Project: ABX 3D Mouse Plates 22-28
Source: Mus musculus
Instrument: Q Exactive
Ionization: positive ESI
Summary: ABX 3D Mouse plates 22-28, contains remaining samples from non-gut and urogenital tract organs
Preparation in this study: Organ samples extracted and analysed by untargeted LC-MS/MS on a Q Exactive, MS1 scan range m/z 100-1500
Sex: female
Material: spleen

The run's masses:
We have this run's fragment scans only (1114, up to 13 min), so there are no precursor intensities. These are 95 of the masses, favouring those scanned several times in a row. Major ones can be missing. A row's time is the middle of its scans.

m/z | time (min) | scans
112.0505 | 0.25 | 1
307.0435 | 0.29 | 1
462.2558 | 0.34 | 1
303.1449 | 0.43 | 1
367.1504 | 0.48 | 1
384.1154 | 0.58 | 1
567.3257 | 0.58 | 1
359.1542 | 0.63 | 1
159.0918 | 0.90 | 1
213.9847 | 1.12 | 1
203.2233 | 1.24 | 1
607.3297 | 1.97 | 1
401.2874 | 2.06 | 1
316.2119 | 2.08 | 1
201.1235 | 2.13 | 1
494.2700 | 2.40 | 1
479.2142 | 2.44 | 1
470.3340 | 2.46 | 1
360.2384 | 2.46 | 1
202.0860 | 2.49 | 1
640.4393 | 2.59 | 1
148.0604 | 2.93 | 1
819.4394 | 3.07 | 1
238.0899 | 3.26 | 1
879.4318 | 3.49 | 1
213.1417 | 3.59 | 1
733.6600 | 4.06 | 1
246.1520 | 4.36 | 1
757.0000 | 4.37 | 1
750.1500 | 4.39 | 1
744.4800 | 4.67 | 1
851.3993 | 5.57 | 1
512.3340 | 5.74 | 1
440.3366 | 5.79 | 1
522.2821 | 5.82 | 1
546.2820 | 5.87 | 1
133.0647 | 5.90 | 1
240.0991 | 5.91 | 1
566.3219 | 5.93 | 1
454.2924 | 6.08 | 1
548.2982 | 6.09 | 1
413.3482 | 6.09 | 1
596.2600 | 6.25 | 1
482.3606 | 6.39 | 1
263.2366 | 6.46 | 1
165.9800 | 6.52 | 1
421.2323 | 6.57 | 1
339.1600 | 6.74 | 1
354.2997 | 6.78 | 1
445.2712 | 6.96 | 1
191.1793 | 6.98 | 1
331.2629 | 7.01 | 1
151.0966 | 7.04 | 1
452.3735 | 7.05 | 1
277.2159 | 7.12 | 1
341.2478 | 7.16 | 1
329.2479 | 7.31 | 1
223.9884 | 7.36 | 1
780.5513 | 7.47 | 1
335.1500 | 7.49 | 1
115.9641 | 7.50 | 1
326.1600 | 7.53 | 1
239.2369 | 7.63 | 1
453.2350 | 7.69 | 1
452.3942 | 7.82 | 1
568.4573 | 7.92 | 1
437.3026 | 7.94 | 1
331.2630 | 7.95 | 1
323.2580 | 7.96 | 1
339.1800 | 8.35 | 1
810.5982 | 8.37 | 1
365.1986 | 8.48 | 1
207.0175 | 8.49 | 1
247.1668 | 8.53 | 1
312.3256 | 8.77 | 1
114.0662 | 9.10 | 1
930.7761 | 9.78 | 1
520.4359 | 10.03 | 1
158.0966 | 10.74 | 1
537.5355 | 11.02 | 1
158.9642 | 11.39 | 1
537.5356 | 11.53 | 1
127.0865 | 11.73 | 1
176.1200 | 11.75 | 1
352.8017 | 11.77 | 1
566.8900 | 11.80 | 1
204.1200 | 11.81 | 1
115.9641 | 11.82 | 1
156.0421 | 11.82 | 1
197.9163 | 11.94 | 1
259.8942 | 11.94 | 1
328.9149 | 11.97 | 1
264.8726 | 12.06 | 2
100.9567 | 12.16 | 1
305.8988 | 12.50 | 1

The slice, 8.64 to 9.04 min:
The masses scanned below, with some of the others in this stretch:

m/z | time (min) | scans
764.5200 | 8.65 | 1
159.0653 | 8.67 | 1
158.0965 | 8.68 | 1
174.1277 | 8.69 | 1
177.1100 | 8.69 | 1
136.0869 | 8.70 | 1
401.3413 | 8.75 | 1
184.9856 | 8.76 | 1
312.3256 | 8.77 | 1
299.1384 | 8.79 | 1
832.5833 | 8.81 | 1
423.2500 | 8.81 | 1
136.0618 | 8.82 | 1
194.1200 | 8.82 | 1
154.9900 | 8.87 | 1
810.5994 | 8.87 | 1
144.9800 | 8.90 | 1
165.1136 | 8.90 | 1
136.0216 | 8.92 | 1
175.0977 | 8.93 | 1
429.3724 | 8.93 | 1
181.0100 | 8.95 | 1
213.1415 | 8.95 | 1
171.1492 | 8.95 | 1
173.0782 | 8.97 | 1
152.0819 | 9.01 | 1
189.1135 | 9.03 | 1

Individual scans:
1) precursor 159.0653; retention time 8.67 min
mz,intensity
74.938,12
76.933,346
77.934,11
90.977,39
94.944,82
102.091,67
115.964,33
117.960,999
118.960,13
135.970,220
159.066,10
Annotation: Reads as inorganic or metal-containing ion. Estimated probability 0.80.

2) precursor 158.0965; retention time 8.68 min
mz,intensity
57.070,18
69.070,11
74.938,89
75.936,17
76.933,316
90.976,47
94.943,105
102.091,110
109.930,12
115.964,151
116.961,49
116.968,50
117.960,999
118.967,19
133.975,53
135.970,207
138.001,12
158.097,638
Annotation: Reads as inorganic or metal-containing ion. Estimated probability 0.80.

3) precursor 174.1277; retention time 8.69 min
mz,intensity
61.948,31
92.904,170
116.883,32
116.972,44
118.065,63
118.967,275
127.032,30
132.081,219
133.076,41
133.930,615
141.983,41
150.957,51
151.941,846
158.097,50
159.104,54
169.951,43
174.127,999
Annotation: Ion formula C12H16N+; adduct and structure open. This scan alone may not settle the call.

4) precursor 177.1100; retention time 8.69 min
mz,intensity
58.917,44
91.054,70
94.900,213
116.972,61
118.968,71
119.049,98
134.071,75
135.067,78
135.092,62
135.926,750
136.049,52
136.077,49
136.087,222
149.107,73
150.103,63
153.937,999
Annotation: Not annotated.

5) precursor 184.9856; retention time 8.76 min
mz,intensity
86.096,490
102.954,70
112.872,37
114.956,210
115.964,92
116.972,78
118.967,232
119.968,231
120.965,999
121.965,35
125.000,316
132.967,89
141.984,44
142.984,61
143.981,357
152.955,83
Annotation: Reads as inorganic or metal-containing ion. Estimated probability 0.80.

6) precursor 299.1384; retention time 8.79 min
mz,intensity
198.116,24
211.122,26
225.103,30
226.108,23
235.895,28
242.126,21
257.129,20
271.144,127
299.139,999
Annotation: Tentative composition C17H19N2O3+. Estimated probability 0.63.
Candidates for C17H18N2O3 [M+H]+, with the chance of each: CC(=O)Nc1ccc(N2C(=O)CC3=C(CCCC3)C2=O)cc1: 0.11 | something else: 0.89

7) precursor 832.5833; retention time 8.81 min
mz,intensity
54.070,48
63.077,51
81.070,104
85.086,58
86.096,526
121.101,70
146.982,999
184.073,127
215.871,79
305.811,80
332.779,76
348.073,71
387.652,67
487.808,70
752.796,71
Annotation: Ion formula C48H83NO8P+; adduct and structure open. This scan alone may not settle the call. Some main peaks are unassigned, so the spectrum may be mixed.

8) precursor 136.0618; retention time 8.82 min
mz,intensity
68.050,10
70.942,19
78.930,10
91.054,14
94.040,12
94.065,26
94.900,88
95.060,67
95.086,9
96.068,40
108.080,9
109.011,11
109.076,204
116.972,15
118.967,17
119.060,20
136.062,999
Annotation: Ion formula C5H6N5+; adduct and structure open.

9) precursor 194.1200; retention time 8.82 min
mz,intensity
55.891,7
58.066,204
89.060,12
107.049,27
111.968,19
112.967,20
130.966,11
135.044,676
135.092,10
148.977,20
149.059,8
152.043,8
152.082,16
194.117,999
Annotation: Ion C11H16NO2+, likely [M+H]+ of C11H15NO2; structure open. Estimated probability 0.87.
Candidates for C11H15NO2 [M+H]+, with the chance of each: Butyl 4-aminobenzoate, CCCCOC(=O)c1ccc(N)cc1: 0.36 | pentyl pyridine-4-carboxylate, CCCCCOC(=O)c1ccncc1: 0.04 | something else: 0.60

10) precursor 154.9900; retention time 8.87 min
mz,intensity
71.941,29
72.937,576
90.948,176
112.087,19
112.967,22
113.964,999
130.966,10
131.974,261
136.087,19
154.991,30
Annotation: Reads as inorganic or metal-containing ion. Estimated probability 0.80.

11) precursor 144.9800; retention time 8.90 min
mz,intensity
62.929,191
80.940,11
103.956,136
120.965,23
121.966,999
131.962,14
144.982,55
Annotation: Reads as inorganic or metal-containing ion. This scan alone may not settle the call. Estimated probability 0.78.

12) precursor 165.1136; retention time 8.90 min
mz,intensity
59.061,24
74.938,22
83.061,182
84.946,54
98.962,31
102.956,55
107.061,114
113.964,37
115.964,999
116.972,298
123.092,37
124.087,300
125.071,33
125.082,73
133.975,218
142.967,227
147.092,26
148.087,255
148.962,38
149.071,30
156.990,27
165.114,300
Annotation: Ion formula C8H13N4+; adduct and structure open. This scan alone may not settle the call. Some main peaks are unassigned, so the spectrum may be mixed.

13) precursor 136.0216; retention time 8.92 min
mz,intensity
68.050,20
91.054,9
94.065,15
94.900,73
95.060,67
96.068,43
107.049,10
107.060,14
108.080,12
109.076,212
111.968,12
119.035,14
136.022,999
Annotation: Tentative composition C7H6NS+. This spectrum alone may not be enough to confirm it.

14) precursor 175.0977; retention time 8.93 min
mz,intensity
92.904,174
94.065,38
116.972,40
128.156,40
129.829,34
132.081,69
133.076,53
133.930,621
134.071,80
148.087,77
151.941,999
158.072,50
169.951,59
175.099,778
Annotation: Tentative composition C9H11N4+. This spectrum alone may not be enough to confirm it.

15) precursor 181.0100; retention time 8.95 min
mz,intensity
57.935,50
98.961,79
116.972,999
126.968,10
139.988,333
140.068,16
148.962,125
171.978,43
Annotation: Reads as inorganic or metal-containing ion. Estimated probability 0.80.

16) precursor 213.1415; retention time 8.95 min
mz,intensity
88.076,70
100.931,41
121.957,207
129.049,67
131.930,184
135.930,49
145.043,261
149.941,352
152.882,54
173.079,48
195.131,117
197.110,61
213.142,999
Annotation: Losses from the precursor: H2O to 195.131.

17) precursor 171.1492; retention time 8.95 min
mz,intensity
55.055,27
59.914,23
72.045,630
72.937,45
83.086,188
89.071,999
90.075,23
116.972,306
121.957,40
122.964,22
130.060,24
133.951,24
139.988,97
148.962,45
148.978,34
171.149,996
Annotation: [M+H]+ of C9H18N2O; best candidate, uncertain: 3-Cyclohexyl-1,1-dimethylurea, CN(C)C(=O)NC1CCCCC1. Estimated probability 0.58.
Candidates for C9H18N2O [M+H]+, with the chance of each: 3-Cyclohexyl-1,1-dimethylurea, CN(C)C(=O)NC1CCCCC1: 0.58 | something else: 0.42

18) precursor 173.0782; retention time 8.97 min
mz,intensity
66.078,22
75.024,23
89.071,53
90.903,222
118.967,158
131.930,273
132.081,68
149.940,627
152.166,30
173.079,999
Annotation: Reads as inorganic or metal-containing ion. Estimated probability 0.80.

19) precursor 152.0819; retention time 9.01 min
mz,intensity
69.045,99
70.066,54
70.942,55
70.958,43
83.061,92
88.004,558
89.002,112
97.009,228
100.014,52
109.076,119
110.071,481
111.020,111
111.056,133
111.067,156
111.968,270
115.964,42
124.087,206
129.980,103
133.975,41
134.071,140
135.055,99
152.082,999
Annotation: Tentative composition C7H10N3O+.

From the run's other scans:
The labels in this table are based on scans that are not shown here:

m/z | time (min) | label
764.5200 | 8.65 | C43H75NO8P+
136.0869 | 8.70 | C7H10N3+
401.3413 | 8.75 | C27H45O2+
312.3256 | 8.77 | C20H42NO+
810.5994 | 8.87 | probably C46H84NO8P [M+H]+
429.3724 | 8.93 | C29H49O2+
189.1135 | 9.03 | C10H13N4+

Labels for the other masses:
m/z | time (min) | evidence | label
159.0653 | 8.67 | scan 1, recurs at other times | probably an inorganic or metal-containing ion (perhaps background, or a peak's tail)
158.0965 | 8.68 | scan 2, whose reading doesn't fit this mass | unlabelled
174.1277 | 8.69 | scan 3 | probably C12H16N+
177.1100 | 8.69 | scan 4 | unlabelled
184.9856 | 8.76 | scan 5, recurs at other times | probably an inorganic or metal-containing ion (perhaps background, or a peak's tail)
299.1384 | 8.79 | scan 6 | tentatively C17H19N2O3+
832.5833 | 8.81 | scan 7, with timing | probably C48H83NO8P+ (the spectrum may be mixed), though it may just be [M+Na]+ of the molecule that gives 810.5994 (C46H84NO8P)
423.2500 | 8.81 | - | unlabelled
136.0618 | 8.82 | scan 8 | probably C5H6N5+
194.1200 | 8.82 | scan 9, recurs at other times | probably C11H15NO2 [M+H]+ (perhaps background, or a peak's tail)
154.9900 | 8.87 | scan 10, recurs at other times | probably an inorganic or metal-containing ion (perhaps background, or a peak's tail)
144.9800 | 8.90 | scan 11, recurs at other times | probably an inorganic or metal-containing ion (perhaps background, or a peak's tail)
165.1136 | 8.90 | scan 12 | probably C8H13N4+ (the spectrum may be mixed)
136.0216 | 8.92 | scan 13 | tentatively C7H6NS+
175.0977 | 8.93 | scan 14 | tentatively C9H11N4+
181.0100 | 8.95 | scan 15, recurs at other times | probably an inorganic or metal-containing ion (perhaps background, or a peak's tail)
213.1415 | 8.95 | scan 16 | unlabelled
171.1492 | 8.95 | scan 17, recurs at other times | tentatively 3-Cyclohexyl-1,1-dimethylurea, C9H18N2O [M+H]+ (perhaps background, or a peak's tail)
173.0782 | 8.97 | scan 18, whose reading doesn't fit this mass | unlabelled
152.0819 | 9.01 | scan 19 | tentatively C7H10N3O+